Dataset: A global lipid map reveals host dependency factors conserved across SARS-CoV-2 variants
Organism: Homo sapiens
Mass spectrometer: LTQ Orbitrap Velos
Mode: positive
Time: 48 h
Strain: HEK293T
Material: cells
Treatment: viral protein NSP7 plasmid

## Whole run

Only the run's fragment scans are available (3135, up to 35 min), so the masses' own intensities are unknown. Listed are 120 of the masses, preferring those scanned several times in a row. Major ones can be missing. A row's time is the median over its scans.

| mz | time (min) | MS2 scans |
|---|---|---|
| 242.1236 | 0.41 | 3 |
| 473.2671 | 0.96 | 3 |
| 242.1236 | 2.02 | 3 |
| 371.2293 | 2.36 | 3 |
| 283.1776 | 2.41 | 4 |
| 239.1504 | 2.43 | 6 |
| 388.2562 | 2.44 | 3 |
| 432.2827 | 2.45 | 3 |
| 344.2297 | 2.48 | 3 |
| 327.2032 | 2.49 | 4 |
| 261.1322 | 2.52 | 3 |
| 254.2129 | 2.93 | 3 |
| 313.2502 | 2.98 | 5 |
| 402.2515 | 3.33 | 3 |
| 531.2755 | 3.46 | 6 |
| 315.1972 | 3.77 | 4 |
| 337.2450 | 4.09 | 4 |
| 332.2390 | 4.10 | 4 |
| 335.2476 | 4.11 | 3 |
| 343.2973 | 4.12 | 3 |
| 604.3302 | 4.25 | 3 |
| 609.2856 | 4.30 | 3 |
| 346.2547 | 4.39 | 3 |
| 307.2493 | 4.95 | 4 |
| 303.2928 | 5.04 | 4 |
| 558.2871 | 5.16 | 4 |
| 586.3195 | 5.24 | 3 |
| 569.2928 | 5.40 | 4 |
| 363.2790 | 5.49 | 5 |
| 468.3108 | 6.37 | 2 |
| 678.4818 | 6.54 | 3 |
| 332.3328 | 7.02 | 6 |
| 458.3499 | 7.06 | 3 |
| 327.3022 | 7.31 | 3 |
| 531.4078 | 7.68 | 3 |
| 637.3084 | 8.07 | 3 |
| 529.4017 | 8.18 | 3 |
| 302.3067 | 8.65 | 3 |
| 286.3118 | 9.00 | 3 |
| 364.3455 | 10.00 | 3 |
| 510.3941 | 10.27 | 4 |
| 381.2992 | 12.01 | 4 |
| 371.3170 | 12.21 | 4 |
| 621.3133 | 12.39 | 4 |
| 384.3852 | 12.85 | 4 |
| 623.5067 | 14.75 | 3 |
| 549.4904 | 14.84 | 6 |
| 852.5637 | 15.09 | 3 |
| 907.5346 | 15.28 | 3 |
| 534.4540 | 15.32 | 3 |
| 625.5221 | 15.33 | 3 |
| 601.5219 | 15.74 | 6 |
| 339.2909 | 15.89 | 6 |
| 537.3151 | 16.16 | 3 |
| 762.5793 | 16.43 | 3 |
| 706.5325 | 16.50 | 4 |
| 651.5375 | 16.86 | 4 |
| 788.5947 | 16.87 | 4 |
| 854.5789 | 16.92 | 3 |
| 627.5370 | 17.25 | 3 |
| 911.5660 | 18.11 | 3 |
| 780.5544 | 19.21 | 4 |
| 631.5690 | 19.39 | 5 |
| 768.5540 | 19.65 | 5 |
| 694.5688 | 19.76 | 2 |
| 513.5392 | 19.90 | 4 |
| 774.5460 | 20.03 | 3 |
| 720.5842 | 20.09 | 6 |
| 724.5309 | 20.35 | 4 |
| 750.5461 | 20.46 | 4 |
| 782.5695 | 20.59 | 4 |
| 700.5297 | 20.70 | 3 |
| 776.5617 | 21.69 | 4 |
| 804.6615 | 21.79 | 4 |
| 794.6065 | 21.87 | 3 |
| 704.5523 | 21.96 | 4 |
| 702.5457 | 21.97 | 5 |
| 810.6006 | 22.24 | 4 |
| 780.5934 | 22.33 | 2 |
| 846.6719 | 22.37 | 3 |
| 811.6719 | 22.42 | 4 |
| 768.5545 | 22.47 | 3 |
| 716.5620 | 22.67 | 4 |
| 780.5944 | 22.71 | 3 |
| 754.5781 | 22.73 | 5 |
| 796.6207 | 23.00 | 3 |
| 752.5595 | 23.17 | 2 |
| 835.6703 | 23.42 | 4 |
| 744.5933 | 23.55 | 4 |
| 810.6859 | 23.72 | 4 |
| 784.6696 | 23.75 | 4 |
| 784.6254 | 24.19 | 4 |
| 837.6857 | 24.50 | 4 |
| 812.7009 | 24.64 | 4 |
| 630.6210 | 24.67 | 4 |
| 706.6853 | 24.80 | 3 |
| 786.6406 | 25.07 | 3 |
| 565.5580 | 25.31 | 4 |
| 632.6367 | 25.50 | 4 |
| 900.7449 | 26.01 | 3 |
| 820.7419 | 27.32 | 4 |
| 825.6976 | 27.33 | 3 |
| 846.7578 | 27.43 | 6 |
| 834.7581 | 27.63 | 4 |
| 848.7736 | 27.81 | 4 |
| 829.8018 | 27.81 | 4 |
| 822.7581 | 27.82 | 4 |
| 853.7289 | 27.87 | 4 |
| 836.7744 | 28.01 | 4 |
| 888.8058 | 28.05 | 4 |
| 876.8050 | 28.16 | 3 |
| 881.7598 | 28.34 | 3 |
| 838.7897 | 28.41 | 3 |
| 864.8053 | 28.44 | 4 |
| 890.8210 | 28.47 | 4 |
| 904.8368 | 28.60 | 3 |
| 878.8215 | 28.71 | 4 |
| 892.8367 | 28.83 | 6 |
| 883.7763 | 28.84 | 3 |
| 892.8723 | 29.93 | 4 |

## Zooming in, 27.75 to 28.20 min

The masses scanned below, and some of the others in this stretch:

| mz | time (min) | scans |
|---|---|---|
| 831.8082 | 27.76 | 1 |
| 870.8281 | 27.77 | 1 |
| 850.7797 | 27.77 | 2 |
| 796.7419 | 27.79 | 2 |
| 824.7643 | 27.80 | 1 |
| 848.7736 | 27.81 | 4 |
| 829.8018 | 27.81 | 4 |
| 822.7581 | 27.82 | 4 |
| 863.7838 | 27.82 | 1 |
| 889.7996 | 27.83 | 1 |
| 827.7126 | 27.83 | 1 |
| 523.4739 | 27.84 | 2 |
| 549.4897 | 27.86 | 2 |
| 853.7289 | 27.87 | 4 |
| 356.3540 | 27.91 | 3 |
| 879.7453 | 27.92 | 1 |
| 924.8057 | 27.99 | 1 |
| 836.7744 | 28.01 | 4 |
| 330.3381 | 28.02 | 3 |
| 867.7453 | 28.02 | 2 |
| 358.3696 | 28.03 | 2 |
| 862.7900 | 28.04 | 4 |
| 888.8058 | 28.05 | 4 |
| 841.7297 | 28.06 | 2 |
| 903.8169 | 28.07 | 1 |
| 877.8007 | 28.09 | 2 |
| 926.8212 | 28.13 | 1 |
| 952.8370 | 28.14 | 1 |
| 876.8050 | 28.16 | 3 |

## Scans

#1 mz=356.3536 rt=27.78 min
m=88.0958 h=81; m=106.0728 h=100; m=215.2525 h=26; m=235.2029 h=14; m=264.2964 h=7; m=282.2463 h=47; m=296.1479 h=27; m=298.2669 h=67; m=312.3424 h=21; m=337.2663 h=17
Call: Tentative composition C22H46NO2+. Some main peaks are unassigned, so the spectrum may be mixed.

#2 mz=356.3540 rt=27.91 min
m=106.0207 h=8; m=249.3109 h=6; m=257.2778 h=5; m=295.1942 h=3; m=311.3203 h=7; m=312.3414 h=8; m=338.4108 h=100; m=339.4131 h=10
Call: The ion is C22H46NO2+. Some main peaks are unassigned, so the spectrum may be mixed.

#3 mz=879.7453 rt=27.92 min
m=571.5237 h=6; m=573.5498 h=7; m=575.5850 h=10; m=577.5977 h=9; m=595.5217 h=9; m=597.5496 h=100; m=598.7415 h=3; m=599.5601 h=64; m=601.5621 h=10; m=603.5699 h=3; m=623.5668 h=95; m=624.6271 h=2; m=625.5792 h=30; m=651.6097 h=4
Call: The ion is C55H100NaO6+. This scan alone may not settle the call.

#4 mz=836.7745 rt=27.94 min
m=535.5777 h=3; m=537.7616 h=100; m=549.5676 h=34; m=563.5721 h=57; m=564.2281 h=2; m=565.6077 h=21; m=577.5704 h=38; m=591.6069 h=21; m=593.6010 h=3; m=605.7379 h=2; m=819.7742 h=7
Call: Tentative composition C52H102NO6+. This scan alone may not settle the call. Some main peaks are unassigned, so the spectrum may be mixed.

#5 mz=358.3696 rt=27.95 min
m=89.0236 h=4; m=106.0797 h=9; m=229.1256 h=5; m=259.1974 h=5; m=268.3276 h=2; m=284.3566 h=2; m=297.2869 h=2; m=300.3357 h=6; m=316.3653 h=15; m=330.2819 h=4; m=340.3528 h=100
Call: Tentative composition C22H48NO2+.

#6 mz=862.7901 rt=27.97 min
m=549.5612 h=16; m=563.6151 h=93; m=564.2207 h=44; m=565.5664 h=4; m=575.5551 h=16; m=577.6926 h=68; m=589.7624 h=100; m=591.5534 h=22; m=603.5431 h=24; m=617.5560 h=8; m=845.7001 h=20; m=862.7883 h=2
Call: The ion is C54H104NO6+.

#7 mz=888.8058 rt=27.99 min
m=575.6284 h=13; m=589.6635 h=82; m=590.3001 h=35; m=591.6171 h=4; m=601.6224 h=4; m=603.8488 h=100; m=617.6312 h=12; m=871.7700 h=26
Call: Tentative composition C56H106NO6+. Some main peaks are unassigned, so the spectrum may be mixed.

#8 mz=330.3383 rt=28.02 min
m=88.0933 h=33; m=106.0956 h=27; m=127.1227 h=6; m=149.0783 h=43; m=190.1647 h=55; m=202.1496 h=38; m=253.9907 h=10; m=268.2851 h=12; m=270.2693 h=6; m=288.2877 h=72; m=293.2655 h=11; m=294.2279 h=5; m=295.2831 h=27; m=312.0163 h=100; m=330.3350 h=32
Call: Tentative composition C20H44NO2+. Some main peaks are unassigned, so the spectrum may be mixed.

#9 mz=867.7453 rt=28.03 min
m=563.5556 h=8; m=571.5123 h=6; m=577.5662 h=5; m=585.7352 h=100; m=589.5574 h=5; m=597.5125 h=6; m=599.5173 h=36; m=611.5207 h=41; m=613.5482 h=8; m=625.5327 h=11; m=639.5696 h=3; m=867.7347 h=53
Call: The ion is C54H100NaO6+. This scan alone may not settle the call.

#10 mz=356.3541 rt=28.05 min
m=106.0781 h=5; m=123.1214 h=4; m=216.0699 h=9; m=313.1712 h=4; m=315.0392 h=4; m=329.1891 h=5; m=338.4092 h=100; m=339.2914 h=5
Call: Tentative composition C22H46NO2+. Some main peaks are unassigned, so the spectrum may be mixed.

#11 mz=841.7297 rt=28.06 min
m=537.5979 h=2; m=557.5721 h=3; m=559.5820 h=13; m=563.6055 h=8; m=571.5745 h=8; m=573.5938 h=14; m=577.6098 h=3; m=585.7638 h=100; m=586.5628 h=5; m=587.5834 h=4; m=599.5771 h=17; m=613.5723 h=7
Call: The ion is C52H98NaO6+. This scan alone may not settle the call. Some main peaks are unassigned, so the spectrum may be mixed.

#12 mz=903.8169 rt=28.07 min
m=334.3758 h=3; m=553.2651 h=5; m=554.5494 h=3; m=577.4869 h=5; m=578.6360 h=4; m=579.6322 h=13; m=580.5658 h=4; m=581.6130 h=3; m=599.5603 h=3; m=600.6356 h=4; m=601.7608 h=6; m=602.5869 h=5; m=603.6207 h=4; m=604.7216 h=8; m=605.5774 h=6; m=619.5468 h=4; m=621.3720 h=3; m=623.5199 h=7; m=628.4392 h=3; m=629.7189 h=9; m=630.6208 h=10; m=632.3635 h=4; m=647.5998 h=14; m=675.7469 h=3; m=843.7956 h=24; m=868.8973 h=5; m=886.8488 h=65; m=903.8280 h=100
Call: Precursor loses C2H4O2 to 843.7956. Tentative composition C56H107N2O6+. Another ion of the same compound would help confirm this.

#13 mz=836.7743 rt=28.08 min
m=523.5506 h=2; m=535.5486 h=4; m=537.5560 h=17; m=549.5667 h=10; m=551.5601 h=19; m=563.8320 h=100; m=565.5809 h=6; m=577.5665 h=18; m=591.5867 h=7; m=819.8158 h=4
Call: Tentative composition C52H102NO6+. This scan alone may not settle the call. Some main peaks are unassigned, so the spectrum may be mixed.

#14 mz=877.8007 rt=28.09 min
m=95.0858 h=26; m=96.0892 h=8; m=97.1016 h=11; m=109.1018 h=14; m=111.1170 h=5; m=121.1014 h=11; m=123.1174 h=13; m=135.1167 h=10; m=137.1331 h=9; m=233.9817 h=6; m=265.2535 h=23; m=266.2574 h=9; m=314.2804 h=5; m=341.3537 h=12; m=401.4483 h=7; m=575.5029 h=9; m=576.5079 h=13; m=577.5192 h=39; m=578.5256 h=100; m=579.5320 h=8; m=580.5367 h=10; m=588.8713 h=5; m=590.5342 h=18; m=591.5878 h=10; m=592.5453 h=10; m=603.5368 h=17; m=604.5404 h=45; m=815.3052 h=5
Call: Tentative composition C54H105N2O6+. Another ion of the same compound would help confirm this. (p = 0.79)

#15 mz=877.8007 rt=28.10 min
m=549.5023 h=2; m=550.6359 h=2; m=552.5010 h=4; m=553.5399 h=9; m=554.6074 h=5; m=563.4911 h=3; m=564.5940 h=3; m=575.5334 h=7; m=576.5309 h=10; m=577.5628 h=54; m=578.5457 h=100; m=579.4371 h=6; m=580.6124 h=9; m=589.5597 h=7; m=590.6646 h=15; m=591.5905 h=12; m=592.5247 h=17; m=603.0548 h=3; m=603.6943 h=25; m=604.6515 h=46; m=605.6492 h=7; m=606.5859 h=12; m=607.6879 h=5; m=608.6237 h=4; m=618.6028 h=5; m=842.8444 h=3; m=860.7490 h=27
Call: Tentative composition C54H105N2O6+. This scan alone may not settle the call.

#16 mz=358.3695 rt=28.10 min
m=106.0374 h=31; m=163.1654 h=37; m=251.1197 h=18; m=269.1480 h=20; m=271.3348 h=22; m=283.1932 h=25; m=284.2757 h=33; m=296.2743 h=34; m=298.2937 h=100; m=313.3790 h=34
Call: Tentative composition C22H48NO2+. Some main peaks are unassigned, so the spectrum may be mixed.

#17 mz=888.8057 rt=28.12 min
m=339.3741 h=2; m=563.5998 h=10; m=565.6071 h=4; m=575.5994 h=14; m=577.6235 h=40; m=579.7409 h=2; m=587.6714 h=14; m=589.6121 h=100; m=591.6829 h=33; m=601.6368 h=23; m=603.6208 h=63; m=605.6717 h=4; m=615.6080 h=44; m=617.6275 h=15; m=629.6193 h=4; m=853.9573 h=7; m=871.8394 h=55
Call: Tentative composition C56H106NO6+.

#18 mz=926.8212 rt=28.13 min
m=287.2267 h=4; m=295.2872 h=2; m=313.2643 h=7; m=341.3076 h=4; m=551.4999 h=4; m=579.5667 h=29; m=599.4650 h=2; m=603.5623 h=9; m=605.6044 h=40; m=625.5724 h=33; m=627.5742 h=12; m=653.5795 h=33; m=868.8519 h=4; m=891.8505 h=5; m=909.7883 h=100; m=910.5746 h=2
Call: The ion is C59H108NO6+.

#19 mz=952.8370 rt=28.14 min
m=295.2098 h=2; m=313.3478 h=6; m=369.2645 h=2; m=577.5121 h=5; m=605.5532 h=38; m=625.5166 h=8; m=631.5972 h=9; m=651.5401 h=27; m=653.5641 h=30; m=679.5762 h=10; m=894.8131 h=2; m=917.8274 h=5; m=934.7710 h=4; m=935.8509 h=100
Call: The ion is C61H110NO6+. (p = 1.00) Class: Glycerolipids.

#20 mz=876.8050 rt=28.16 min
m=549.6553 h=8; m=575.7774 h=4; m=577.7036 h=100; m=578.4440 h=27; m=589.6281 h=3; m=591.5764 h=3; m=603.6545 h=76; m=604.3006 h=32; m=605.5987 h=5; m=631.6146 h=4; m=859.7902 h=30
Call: Tentative composition C55H106NO6+.

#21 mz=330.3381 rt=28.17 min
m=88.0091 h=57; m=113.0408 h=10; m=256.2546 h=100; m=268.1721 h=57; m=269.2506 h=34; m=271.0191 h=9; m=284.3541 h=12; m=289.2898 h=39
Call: Tentative composition C20H44NO2+. Some main peaks are unassigned, so the spectrum may be mixed.

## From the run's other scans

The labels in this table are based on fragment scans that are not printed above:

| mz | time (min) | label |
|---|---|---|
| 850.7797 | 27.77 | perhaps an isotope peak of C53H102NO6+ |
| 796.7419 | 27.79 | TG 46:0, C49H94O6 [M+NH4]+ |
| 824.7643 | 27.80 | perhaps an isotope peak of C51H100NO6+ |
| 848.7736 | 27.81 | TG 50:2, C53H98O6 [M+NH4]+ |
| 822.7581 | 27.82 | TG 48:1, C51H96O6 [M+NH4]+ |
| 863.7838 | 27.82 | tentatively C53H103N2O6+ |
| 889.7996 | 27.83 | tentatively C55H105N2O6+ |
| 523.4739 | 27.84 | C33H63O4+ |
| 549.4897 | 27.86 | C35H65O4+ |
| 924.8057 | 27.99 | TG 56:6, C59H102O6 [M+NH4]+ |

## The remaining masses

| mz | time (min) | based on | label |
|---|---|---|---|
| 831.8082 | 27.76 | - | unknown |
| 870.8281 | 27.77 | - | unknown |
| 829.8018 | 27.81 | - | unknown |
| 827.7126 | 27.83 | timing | probably [M+Na]+ of the molecule that gives 822.7581 (TG 48:1) |
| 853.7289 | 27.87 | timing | probably [M+Na]+ of the molecule that gives 848.7736 (TG 50:2) |
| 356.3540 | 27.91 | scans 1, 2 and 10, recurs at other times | tentatively C22H46NO2+ (the spectrum may be mixed) (perhaps background, or a peak's tail) |
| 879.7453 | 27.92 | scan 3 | probably C55H100NaO6+ |
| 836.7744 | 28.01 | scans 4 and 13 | tentatively C52H102NO6+ (the spectrum may be mixed) |
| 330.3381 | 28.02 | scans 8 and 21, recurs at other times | tentatively C20H44NO2+ (the spectrum may be mixed) (perhaps background, or a peak's tail) |
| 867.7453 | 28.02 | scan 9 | probably C54H100NaO6+ |
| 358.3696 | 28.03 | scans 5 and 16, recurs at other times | tentatively C22H48NO2+ (perhaps background, or a peak's tail) |
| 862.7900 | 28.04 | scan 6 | probably C54H104NO6+ |
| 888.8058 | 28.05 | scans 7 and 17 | tentatively C56H106NO6+ (the spectrum may be mixed) |
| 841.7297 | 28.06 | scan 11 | probably C52H98NaO6+ (the spectrum may be mixed) |
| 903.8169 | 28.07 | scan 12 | tentatively C56H107N2O6+ |
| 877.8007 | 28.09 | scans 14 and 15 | tentatively C54H105N2O6+ |
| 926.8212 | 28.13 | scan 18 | probably C59H108NO6+ |
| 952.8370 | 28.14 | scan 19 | C61H110NO6+ |
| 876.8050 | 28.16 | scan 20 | tentatively C55H106NO6+ |

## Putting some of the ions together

- At 27.81 min, 2 masses probably come from one molecule, TG 50:2 (C53H98O6): 848.7736 [M+NH4]+ and 853.7289 [M+Na]+.
- At 27.82 min, 2 masses probably come from one molecule, TG 48:1 (C51H96O6): 822.7581 [M+NH4]+ and 827.7126 [M+Na]+.